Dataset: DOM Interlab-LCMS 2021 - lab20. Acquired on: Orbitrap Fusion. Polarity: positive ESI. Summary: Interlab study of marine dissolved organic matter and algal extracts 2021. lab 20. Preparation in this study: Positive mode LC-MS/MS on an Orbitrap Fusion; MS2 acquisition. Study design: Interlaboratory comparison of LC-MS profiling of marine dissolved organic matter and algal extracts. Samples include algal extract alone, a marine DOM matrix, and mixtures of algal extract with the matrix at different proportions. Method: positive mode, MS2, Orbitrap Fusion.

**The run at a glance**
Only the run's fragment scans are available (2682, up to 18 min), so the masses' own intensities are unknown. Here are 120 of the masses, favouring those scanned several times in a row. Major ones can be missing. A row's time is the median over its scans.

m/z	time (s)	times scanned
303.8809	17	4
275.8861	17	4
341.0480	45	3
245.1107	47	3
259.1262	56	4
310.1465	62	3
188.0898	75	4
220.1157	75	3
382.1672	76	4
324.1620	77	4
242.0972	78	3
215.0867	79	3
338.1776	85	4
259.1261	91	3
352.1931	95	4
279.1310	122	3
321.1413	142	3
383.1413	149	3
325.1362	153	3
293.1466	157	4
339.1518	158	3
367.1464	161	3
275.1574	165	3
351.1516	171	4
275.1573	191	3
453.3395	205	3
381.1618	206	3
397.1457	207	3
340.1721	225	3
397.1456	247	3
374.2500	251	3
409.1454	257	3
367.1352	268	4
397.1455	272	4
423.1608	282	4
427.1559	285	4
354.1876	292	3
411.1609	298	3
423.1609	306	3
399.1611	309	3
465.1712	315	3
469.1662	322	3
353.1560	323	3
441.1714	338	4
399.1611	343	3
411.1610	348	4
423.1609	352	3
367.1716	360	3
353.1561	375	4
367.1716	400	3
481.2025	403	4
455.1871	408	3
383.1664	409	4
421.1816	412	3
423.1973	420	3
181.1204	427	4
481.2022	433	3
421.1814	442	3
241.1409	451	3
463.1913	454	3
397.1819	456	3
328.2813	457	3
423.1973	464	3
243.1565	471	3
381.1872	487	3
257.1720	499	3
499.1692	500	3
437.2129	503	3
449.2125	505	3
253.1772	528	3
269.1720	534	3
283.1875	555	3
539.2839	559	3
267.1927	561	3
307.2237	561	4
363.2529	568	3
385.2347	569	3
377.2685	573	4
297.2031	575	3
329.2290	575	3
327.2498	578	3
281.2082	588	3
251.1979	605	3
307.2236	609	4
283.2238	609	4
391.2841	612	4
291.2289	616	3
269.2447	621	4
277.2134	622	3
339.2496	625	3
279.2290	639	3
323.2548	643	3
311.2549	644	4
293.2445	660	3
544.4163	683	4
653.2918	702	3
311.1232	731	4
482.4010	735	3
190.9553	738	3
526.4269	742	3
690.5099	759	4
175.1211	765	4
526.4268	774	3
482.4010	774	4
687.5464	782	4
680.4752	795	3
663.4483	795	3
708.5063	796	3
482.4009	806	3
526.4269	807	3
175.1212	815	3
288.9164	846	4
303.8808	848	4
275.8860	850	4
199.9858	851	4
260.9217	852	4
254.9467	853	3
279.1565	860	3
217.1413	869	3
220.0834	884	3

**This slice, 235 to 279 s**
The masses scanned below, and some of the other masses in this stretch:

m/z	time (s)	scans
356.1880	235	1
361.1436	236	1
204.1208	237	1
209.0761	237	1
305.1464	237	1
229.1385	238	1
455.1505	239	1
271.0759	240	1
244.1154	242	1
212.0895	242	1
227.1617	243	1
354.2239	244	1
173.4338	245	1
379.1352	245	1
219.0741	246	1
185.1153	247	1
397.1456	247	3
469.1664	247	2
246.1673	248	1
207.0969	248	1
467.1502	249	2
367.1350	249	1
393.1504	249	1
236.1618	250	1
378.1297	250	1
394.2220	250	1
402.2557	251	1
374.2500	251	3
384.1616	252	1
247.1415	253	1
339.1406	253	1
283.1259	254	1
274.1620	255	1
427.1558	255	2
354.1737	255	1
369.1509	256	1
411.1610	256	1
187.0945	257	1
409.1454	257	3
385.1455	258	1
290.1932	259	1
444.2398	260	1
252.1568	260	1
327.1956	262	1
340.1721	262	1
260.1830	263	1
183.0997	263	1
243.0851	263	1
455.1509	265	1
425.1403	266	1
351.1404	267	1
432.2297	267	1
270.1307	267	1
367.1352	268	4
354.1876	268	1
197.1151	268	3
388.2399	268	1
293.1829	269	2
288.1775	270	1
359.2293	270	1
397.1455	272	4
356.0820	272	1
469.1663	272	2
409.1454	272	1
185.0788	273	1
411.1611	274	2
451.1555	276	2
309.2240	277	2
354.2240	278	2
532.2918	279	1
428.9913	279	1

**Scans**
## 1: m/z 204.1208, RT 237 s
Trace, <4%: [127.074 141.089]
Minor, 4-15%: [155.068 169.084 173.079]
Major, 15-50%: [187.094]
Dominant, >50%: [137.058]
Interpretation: Ion formula C9H18NO4+; adduct and structure open.
Peaks: 187.094 C9H15O4+ (loss of NH3); 173.079 C8H13O4+ (loss of CH5N); 169.084 C9H13O3+ (loss of H2O + NH3); 155.068 C8H11O3+; 137.058 C8H9O2+

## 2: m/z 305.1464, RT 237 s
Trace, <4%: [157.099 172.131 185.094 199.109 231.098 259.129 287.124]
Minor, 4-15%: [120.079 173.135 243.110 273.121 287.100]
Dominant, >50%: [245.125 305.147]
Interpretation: Ion formula probably C16H21N2O4+.
Peaks: 305.147 C16H21N2O4+ precursor; 273.121 C15H17N2O3+ (loss of CH4O); 245.125 C14H17N2O2+ (loss of C2H4O2); 243.110 C14H15N2O2+ (loss of C2H6O2); 231.098 C14H15O3+ (loss of C2H6N2O); 199.109 C14H15O+ (loss of C2H6N2O3); 185.094 C13H13O+ (loss of C3H8N2O3); 157.099 C12H13+ (loss of C4H8N2O4); 120.079 C8H10N+ (loss of C8H11NO4)

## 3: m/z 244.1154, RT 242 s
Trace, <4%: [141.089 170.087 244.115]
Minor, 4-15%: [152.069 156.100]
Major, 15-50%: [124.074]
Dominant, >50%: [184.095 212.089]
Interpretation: C11H18NO5+; most likely C11H17NO5 as [M+H]+. No structure assigned. Class: Carboxylic acids and derivatives.
Peaks: 244.115 C11H18NO5+ precursor; 212.089 C10H14NO4+ (loss of CH4O); 184.095 C9H14NO3+ (loss of C2H4O2); 156.100 C8H14NO2+ (loss of C3H4O3); 152.069 C8H10NO2+ (loss of C3H8O3); 124.074 C7H10NO+ (loss of C4H8O4)

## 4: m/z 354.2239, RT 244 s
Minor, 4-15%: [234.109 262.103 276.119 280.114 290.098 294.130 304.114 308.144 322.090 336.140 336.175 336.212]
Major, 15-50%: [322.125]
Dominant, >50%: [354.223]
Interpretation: Ion formula probably C19H32NO5+. This spectrum alone may not be enough to confirm it.

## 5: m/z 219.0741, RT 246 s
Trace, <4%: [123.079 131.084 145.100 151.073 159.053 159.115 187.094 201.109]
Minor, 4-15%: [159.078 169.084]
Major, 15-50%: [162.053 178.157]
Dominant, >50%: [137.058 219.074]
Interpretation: C11H11N2O3+; most likely C11H10N2O3 as [M+H]+. No structure assigned.
Candidates for C11H10N2O3 [M+H]+, with the chance of each: 0.16 COC(=O)Cn1cnc2ccccc2c1=O; 0.84 none of these
Peaks: 219.074 C11H11N2O3+ precursor; 162.053 C9H8NO2+ (loss of C2H3NO); 137.058 C8H9O2+ (loss of C3H2N2O)

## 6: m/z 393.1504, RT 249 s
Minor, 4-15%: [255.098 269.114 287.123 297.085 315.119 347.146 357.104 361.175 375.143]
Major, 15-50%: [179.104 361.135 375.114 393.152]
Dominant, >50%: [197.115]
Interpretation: C20H25O8+; most likely C20H24O8 as [M+H]+. No structure assigned.
Peaks: 393.152 C20H25O8+ precursor; 347.146 C19H23O6+ (loss of CH2O2); 315.119 C18H19O5+ (loss of C2H6O3); 269.114 C17H17O3+ (loss of C3H8O5); 255.098 C16H15O3+ (loss of C4H10O5); 197.115 C11H17O3+ (loss of C9H8O5); 179.104 C11H15O2+

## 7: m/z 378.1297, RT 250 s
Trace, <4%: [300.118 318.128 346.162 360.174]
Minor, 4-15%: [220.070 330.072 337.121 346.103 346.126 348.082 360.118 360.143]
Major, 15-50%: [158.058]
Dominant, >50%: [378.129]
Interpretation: C22H20NO5+; most likely C22H19NO5 as [M+H]+. No structure assigned.
Peaks: 378.129 C22H20NO5+ precursor; 360.118 C22H18NO4+ (loss of H2O); 348.082 C20H14NO5+ (loss of C2H6); 346.103 C21H16NO4+ (loss of CH4O); 330.072 C20H12NO4+; 220.070 C12H12O4+•; 158.058 C10H8NO+

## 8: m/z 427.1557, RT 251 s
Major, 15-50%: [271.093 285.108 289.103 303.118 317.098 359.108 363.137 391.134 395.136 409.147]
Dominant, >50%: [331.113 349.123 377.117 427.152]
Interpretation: C20H27O10+; most likely C20H26O10 as [M+H]+. No structure assigned.
Peaks: 427.152 C20H27O10+ precursor; 391.134 C20H23O8+ (loss of 2 H2O); 377.117 C19H21O8+; 359.108 C19H19O7+; 349.123 C18H21O7+ (loss of C2H6O3); 331.113 C18H19O6+; 317.098 C17H17O6+; 303.118 C17H19O5+ (loss of C3H8O5); 289.103 C16H17O5+ (loss of C4H10O5); 285.108 C17H17O4+

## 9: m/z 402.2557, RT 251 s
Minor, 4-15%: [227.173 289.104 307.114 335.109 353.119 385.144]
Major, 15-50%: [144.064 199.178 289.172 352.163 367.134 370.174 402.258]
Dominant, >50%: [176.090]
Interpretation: C19H36N3O6+; most likely C19H35N3O6 as [M+H]+. No structure assigned. Class: Polypeptides.
Peaks: 402.258 C19H36N3O6+ precursor; 289.172 C13H25N2O5+ (loss of C6H11NO); 227.173 C12H23N2O2+ (loss of C7H13NO4); 199.178 C11H23N2O+; 176.090 C7H14NO4+; 144.064 C6H10NO3+

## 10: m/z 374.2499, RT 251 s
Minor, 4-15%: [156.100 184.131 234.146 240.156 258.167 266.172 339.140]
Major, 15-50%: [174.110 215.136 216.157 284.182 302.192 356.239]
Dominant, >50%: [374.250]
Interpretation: Ion formula probably C19H36NO6+.
Peaks: 374.250 C19H36NO6+ precursor; 356.239 C19H34NO5+ (loss of H2O); 302.192 C15H28NO5+ (loss of C4H8O); 284.182 C15H26NO4+ (loss of C4H10O2); 258.167 C13H24NO4+ (loss of C6H12O2); 240.156 C13H22NO3+ (loss of C6H14O3); 216.157 C11H22NO3+ (loss of C8H14O3); 184.131 C10H18NO2+ (loss of C9H18O4); 174.110 C8H16NO3+; 156.100 C8H14NO2+

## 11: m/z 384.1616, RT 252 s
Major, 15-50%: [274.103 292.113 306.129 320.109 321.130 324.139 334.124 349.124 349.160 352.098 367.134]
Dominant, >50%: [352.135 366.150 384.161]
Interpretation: Ion formula C18H26NO8+; adduct and structure open.
Peaks: 384.161 C18H26NO8+ precursor; 367.134 C18H23O8+ (loss of NH3); 366.150 C18H24NO7+ (loss of H2O); 352.135 C17H22NO7+ (loss of CH4O); 349.124 C18H21O7+ (loss of H2O + NH3); 334.124 C17H20NO6+; 324.139 C16H22NO6+ (loss of C2H4O2); 321.130 C17H21O6+ (loss of CH5NO2); 320.109 C16H18NO6+; 306.129 C16H20NO5+ (loss of C2H6O3); 292.113 C15H18NO5+ (loss of C3H8O3)

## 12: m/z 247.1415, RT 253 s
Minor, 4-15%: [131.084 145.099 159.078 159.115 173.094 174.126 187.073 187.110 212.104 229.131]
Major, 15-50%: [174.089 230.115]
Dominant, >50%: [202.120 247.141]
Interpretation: Ion formula C14H19N2O2+; adduct and structure open.
Peaks: 247.141 C14H19N2O2+ precursor; 230.115 C14H16NO2+ (loss of NH3); 229.131 C14H17N2O+ (loss of H2O); 212.104 C14H14NO+ (loss of H2O + NH3); 202.120 C13H16NO+ (loss of CH3NO); 187.110 C13H15O+ (loss of CH4N2O); 187.073 C12H11O2+ (loss of C2H8N2); 174.126 C12H16N+ (loss of C2H3NO2); 174.089 C11H12NO+ (loss of C3H7NO); 173.094 C12H13O+ (loss of C2H6N2O); 159.115 C12H15+ (loss of C2H4N2O2); 159.078 C11H11O+ (loss of C3H8N2O); 145.099 C11H13+ (loss of C3H6N2O2); 131.084 C10H11+ (loss of C4H8N2O2)

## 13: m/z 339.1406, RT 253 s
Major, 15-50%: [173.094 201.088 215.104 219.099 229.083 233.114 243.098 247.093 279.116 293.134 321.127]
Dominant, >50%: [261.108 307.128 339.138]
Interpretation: C17H23O7+; most likely C17H22O7 as [M+H]+. No structure assigned.
Peaks: 339.138 C17H23O7+ precursor; 293.134 C16H21O5+ (loss of CH2O2); 261.108 C15H17O4+ (loss of C2H6O3); 247.093 C14H15O4+ (loss of C3H8O3); 243.098 C15H15O3+; 233.114 C14H17O3+ (loss of C3H6O4); 229.083 C14H13O3+; 219.099 C13H15O3+ (loss of C4H8O4); 215.104 C14H15O2+ (loss of C3H8O5); 201.088 C13H13O2+ (loss of C4H10O5); 173.094 C12H13O+ (loss of C5H10O6)

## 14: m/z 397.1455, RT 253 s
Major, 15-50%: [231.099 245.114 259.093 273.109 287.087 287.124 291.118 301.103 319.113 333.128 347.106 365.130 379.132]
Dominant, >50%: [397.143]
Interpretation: C19H25O9+; most likely C19H24O9 as [M+H]+. No structure assigned.
Peaks: 397.143 C19H25O9+ precursor; 319.113 C17H19O6+ (loss of C2H6O3); 301.103 C17H17O5+; 291.118 C16H19O5+ (loss of C3H6O4); 287.124 C17H19O4+ (loss of C2H6O5); 287.087 C16H15O5+; 273.109 C16H17O4+ (loss of C3H8O5); 259.093 C15H15O4+ (loss of C4H10O5); 245.114 C15H17O3+ (loss of C4H8O6); 231.099 C14H15O3+ (loss of C5H10O6)

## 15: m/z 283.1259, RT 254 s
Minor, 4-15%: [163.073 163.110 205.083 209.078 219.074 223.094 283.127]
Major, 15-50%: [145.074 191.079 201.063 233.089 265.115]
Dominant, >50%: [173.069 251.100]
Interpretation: C13H19N2O5+; most likely C13H18N2O5 as [M+H]+. No structure assigned.
Peaks: 283.127 C13H19N2O5+ precursor; 265.115 C13H17N2O4+ (loss of H2O); 251.100 C12H15N2O4+ (loss of CH4O); 233.089 C12H13N2O3+; 223.094 C12H15O4+ (loss of CH4N2O); 219.074 C11H11N2O3+; 209.078 C11H13O4+ (loss of C2H6N2O); 205.083 C12H13O3+ (loss of CH6N2O2); 201.063 C11H9N2O2+; 191.079 C10H11N2O2+ (loss of C3H8O3); 173.069 C10H9N2O+; 163.110 C11H15O+ (loss of C2H4N2O4); 163.073 C10H11O2+ (loss of C3H8N2O3); 145.074 C9H9N2+ (loss of C4H10O5)

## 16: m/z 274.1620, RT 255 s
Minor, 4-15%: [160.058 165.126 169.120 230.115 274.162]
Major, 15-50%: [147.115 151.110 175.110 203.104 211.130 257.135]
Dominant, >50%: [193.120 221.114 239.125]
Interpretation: C13H24NO5+; most likely C13H20O5 as [M+NH4]+. No structure assigned.
Peaks: 274.162 C13H24NO5+ precursor; 257.135 C13H21O5+ (loss of NH3); 239.125 C13H19O4+ (loss of H2O + NH3); 221.114 C13H17O3+ (loss of 2 H2O + NH3); 211.130 C12H19O3+ (loss of CH5NO2); 203.104 C13H15O2+; 193.120 C12H17O2+; 175.110 C12H15O+; 169.120 C10H17O2+ (loss of C3H7NO3); 165.126 C11H17O+ (loss of C2H7NO4); 160.058 C6H10NO4+ (loss of C7H14O); 151.110 C10H15O+ (loss of C3H9NO4); 147.115 C11H15+

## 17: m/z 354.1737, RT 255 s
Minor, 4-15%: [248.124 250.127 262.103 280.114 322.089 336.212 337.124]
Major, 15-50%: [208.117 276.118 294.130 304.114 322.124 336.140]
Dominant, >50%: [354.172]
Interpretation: Neutral losses: C6H10O4 to 208.117. Formula: undetermined. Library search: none.

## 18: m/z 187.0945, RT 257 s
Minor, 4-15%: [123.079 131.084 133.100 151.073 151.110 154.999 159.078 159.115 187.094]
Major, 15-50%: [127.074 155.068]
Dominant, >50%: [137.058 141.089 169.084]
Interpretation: C9H15O4+; most likely C9H14O4 as [M+H]+. No structure assigned.
Peaks: 187.094 C9H15O4+ precursor; 169.084 C9H13O3+ (loss of H2O); 155.068 C8H11O3+ (loss of CH4O); 151.073 C9H11O2+ (loss of 2 H2O); 141.089 C8H13O2+ (loss of CH2O2); 137.058 C8H9O2+; 127.074 C7H11O2+ (loss of C2H4O2); 123.079 C8H11O+ (loss of CH2O2 + H2O)

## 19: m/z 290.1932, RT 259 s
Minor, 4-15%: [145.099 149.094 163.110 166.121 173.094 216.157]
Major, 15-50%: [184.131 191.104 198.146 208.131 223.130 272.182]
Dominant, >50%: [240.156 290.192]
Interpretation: C14H28NO5+; most likely C14H27NO5 as [M+H]+. No structure assigned.
Peaks: 290.192 C14H28NO5+ precursor; 272.182 C14H26NO4+ (loss of H2O); 240.156 C13H22NO3+; 223.130 C13H19O3+; 216.157 C11H22NO3+ (loss of C3H6O2); 208.131 C12H18NO2+; 198.146 C11H20NO2+ (loss of C3H8O3); 191.104 C12H15O2+; 184.131 C10H18NO2+ (loss of C4H10O3); 173.094 C12H13O+; 163.110 C11H15O+; 149.094 C10H13O+; 145.099 C11H13+

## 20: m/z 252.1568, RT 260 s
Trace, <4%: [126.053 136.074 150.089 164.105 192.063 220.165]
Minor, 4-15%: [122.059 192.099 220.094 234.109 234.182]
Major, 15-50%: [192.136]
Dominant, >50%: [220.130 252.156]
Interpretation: C14H22NO3+; most likely C14H21NO3 as [M+H]+. No structure assigned.
Candidates for C14H21NO3 [M+H]+, with the chance of each: 0.10 COC(=O)CCCCCCCc1ccc(O)cn1 (in silico); 0.90 none of these
Peaks: 252.156 C14H22NO3+ precursor; 220.130 C13H18NO2+ (loss of CH4O); 192.136 C12H18NO+ (loss of C2H4O2); 192.099 C11H14NO2+ (loss of C3H8O); 122.059 C7H8NO+ (loss of C7H14O2)

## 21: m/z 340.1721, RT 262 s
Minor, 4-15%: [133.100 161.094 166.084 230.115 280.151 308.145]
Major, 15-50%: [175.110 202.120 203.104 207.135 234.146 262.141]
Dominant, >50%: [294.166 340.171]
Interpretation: C17H26NO6+; most likely C17H25NO6 as [M+H]+. No structure assigned. Class: Carboxylic acids and derivatives.
Peaks: 340.171 C17H26NO6+ precursor; 308.145 C16H22NO5+ (loss of CH4O); 294.166 C16H24NO4+ (loss of CH2O2); 280.151 C15H22NO4+ (loss of C2H4O2); 262.141 C15H20NO3+ (loss of C2H6O3); 234.146 C14H20NO2+ (loss of C3H6O4); 230.115 C14H16NO2+; 207.135 C13H19O2+ (loss of C4H7NO4); 203.104 C13H15O2+ (loss of C4H11NO4); 202.120 C13H16NO+ (loss of C4H10O5); 175.110 C12H15O+ (loss of C5H11NO5); 166.084 C9H12NO2+ (loss of C8H14O4); 161.094 C11H13O+ (loss of C6H13NO5); 133.100 C10H13+

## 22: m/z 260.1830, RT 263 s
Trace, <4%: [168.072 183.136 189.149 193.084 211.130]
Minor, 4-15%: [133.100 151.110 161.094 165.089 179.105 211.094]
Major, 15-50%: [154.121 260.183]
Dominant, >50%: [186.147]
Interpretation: Ion formula C13H26NO4+; adduct and structure open.
Peaks: 260.183 C13H26NO4+ precursor; 186.147 C10H20NO2+ (loss of C3H6O2); 179.105 C11H15O2+; 165.089 C10H13O2+; 161.094 C11H13O+; 154.121 C9H16NO+ (loss of C4H10O3); 151.110 C10H15O+; 133.100 C10H13+

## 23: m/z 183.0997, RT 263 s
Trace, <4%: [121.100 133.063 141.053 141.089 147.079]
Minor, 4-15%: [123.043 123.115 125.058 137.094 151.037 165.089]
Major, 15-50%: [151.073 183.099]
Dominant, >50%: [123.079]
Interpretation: Ion formula C10H15O3+; adduct and structure open.
Peaks: 183.099 C10H15O3+ precursor; 165.089 C10H13O2+ (loss of H2O); 151.073 C9H11O2+ (loss of CH4O); 137.094 C9H13O+ (loss of CH2O2); 125.058 C7H9O2+ (loss of C3H6O); 123.079 C8H11O+ (loss of C2H4O2); 123.043 C7H7O2+ (loss of C3H8O)

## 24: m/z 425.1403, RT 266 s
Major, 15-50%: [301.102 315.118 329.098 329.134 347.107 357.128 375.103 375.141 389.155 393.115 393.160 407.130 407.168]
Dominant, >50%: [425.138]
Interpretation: Ion formula C20H25O10+; adduct and structure open.
Peaks: 425.138 C20H25O10+ precursor; 407.130 C20H23O9+ (loss of H2O); 375.103 C19H19O8+; 329.134 C19H21O5+ (loss of CH4O5); 329.098 C18H17O6+; 315.118 C18H19O5+ (loss of C2H6O5); 301.102 C17H17O5+ (loss of C3H8O5)

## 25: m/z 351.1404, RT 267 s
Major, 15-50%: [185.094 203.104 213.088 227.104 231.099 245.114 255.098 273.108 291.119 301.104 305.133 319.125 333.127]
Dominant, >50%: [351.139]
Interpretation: Ion formula C18H23O7+; adduct and structure open.
Peaks: 351.139 C18H23O7+ precursor; 301.104 C17H17O5+; 291.119 C16H19O5+ (loss of C2H4O2); 273.108 C16H17O4+ (loss of C2H6O3); 255.098 C16H15O3+; 245.114 C15H17O3+ (loss of C3H6O4); 231.099 C14H15O3+ (loss of C4H8O4); 227.104 C15H15O2+ (loss of C3H8O5); 213.088 C14H13O2+ (loss of C4H10O5); 203.104 C13H15O2+ (loss of C5H8O5); 185.094 C13H13O+ (loss of C5H10O6)

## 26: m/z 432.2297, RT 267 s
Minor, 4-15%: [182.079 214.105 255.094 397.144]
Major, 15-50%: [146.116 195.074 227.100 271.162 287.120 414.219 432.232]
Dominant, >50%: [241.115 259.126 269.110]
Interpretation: C19H34N3O8+; most likely C19H33N3O8 as [M+H]+. No structure assigned. Class: Polypeptides.
Peaks: 432.232 C19H34N3O8+ precursor; 414.219 C19H32N3O7+ (loss of H2O); 287.120 C12H19N2O6+ (loss of C7H15NO2); 271.162 C13H23N2O4+ (loss of C6H11NO4); 269.110 C12H17N2O5+ (loss of C7H17NO3); 259.126 C11H19N2O5+ (loss of C8H15NO3); 255.094 C11H15N2O5+ (loss of C8H19NO3); 241.115 C11H17N2O4+ (loss of C8H17NO4); 227.100 C10H15N2O4+; 214.105 C10H16NO4+; 195.074 C9H11N2O3+; 182.079 C9H12NO3+; 146.116 C7H16NO2+

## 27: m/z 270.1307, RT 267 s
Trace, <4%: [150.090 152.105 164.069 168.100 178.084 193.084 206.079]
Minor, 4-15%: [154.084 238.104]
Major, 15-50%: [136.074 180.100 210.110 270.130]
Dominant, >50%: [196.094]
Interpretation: Ion formula C13H20NO5+; adduct and structure open.
Peaks: 270.130 C13H20NO5+ precursor; 238.104 C12H16NO4+ (loss of CH4O); 210.110 C11H16NO3+ (loss of C2H4O2); 196.094 C10H14NO3+ (loss of C3H6O2); 180.100 C10H14NO2+ (loss of C3H6O3); 154.084 C8H12NO2+ (loss of C5H8O3); 136.074 C8H10NO+ (loss of C5H10O4)

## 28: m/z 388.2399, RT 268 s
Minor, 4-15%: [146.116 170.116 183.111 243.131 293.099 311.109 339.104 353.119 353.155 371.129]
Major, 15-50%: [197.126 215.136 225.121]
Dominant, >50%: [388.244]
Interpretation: Ranked ion formulas (unconfirmed): C18H34N3O6+, score 0.68. The first would be C18H33N3O6 as [M+H]+. Under C18H34N3O6+: fragments: 243.131 C11H19N2O4+, 225.121 C11H17N2O3+, 215.136 C10H19N2O3+, 197.126 C10H17N2O2+, 183.111 C9H15N2O2+, 170.116 C9H16NO2+, 146.116 C7H16NO2+. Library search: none.

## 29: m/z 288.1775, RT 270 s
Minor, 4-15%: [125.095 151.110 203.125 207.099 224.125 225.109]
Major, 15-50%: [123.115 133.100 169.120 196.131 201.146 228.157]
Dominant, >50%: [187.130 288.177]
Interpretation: Ion formula C14H26NO5+; adduct and structure open.
Peaks: 288.177 C14H26NO5+ precursor; 228.157 C12H22NO3+ (loss of C2H4O2); 225.109 C12H17O4+; 224.125 C12H18NO3+; 207.099 C12H15O3+; 203.125 C10H19O4+ (loss of C4H7NO); 201.146 C11H21O3+ (loss of C3H5NO2); 196.131 C11H18NO2+ (loss of C3H8O3); 187.130 C10H19O3+ (loss of C4H7NO2); 169.120 C10H17O2+ (loss of C4H9NO3); 151.110 C10H15O+ (loss of C4H11NO4); 133.100 C10H13+; 125.095 C8H13O+ (loss of C6H13NO4); 123.115 C9H15+ (loss of C5H11NO5)

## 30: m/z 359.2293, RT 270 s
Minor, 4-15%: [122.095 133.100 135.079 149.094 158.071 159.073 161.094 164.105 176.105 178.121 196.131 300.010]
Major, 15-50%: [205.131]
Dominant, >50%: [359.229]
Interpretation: Ion formula probably C21H31N2O3+.
Peaks: 359.229 C21H31N2O3+ precursor; 205.131 C12H17N2O+ (loss of C9H14O2); 196.131 C11H18NO2+ (loss of C10H13NO); 178.121 C11H16NO+ (loss of C10H15NO2); 176.105 C11H14NO+ (loss of C10H17NO2); 164.105 C10H14NO+ (loss of C11H17NO2); 161.094 C11H13O+ (loss of C10H18N2O2); 158.071 C11H10O+•; 149.094 C10H13O+; 135.079 C9H11O+; 133.100 C10H13+; 122.095 C8H12N+

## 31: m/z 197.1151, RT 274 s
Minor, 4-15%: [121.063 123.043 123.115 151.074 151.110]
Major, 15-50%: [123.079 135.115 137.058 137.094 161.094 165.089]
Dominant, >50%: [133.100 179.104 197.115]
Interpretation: [M+H]+ of C11H16O3; best candidate, uncertain: Loliolide, CC1(C)CC(O)CC2(C)OC(=O)C=C12.
Candidates for C11H16O3 [M+H]+, with the chance of each: 0.58 Loliolide, CC1(C)CC(O)CC2(C)OC(=O)C=C12; 0.05 1-hydroxy-8-methyl-4-oxatricyclo[4.3.1.13,8]undecan-5-one, CC12CC3CC(O)(CC(C1)C(=O)O3)C2; 0.03 4-hydroxy-4,8,8-trimethyl-9-oxabicyclo[4.2.1]non-1-en-3-one, CC1(C)CC2CC(C)(O)C(=O)C=C1O2; 0.34 none of these
Peaks: 197.115 C11H17O3+ precursor; 179.104 C11H15O2+ (loss of H2O); 165.089 C10H13O2+ (loss of CH4O); 161.094 C11H13O+ (loss of 2 H2O); 151.110 C10H15O+ (loss of CH2O2); 151.074 C9H11O2+ (loss of C2H6O); 137.094 C9H13O+ (loss of C2H4O2); 137.058 C8H9O2+ (loss of C3H8O); 135.115 C10H15+ (loss of CH2O3); 133.100 C10H13+ (loss of CH2O2 + H2O); 123.115 C9H15+ (loss of C2H2O3); 123.079 C8H11O+ (loss of C3H6O2); 123.043 C7H7O2+ (loss of C4H10O); 121.063 C8H9O+ (loss of C3H8O2)

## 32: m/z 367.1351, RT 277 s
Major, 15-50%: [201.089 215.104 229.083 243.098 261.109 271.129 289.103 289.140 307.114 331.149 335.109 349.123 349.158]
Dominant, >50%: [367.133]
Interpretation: C18H23O8+; most likely C18H22O8 as [M+H]+. No structure assigned.
Peaks: 367.133 C18H23O8+ precursor; 335.109 C17H19O7+ (loss of CH4O); 307.114 C16H19O6+ (loss of C2H4O2); 289.140 C17H21O4+ (loss of CH2O4); 289.103 C16H17O5+ (loss of C2H6O3); 271.129 C17H19O3+ (loss of CH4O5); 261.109 C15H17O4+ (loss of C3H6O4); 243.098 C15H15O3+ (loss of C3H8O5); 229.083 C14H13O3+ (loss of C4H10O5); 215.104 C14H15O2+ (loss of C4H8O6); 201.089 C13H13O2+ (loss of C5H10O6)

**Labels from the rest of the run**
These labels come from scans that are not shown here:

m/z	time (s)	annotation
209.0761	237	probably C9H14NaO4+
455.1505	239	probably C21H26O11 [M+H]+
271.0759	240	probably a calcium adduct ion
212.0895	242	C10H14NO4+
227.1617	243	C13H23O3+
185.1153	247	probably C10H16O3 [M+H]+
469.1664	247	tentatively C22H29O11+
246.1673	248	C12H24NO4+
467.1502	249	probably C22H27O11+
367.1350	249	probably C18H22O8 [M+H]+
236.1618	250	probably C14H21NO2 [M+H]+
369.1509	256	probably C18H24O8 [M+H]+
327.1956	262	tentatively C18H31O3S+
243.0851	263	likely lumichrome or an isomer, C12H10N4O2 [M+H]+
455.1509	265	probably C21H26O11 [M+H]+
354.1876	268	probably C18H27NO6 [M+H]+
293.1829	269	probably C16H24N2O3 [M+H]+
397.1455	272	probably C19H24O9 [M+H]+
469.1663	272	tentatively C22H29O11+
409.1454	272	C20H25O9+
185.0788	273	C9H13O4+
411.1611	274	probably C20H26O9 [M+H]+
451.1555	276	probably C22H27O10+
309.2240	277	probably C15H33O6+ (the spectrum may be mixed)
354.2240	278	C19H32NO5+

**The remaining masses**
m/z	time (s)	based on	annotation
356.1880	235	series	likely a PEG-type polymer or detergent, in a series with steps of C2H4O
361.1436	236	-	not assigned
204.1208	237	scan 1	C9H18NO4+
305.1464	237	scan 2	tentatively C16H21N2O4+
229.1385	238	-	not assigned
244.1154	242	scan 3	probably C11H17NO5 [M+H]+
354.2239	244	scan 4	tentatively C19H32NO5+
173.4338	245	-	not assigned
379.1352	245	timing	probably [M+H-H2O]+ of the molecule that gives 397.1456 (C19H24O9)
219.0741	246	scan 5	probably C11H10N2O3 [M+H]+
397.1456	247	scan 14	probably C19H24O9 [M+H]+
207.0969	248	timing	probably [M+Na]+ of the molecule that gives 185.1153 (C10H16O3)
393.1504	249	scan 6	probably C20H24O8 [M+H]+
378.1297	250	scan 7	probably C22H19NO5 [M+H]+
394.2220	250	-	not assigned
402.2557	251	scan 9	probably C19H35N3O6 [M+H]+
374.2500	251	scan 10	tentatively C19H36NO6+
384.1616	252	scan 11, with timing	probably [M+NH4]+ of the molecule that gives 367.1350 (C18H22O8)
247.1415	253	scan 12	C14H19N2O2+
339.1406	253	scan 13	probably C17H22O7 [M+H]+
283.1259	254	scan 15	probably C13H18N2O5 [M+H]+
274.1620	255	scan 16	probably C13H20O5 [M+NH4]+
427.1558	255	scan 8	probably C20H26O10 [M+H]+
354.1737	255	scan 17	not assigned
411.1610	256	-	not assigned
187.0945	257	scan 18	probably C9H14O4 [M+H]+
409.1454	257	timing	probably [M+H-H2O]+ of the molecule that gives 427.1558 (C20H26O10)
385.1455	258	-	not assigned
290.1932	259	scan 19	probably C14H27NO5 [M+H]+
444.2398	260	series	likely a PEG-type polymer or detergent, in a series with steps of C2H4O
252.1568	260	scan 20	probably C14H21NO3 [M+H]+
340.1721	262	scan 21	probably C17H25NO6 [M+H]+
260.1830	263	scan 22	C13H26NO4+
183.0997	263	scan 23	C10H15O3+
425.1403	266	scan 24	C20H25O10+
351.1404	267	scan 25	C18H23O7+
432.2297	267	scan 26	probably C19H33N3O8 [M+H]+
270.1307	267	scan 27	C13H20NO5+
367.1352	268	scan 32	probably C18H22O8 [M+H]+
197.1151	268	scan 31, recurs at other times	tentatively Loliolide, C11H16O3 [M+H]+ (perhaps background, or a peak's tail)
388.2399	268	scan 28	not assigned
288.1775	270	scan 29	C14H26NO5+
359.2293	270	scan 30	tentatively C21H31N2O3+
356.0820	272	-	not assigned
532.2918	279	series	likely a PEG-type polymer or detergent, in a series with steps of C2H4O
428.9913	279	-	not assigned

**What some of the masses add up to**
- At 247 s, 2 masses probably come from one molecule, C10H16O3: 185.1153 [M+H]+ and 207.0969 [M+Na]+.
- At 247 s, 2 masses probably come from one molecule, C19H24O9: 397.1456 [M+H]+ and 379.1352 [M+H-H2O]+.
- At 249 s, 2 masses probably come from one molecule, C18H22O8: 367.1350 [M+H]+ and 384.1616 [M+NH4]+.
- At 255 s, 2 masses probably come from one molecule, C20H26O10: 427.1558 [M+H]+ and 409.1454 [M+H-H2O]+.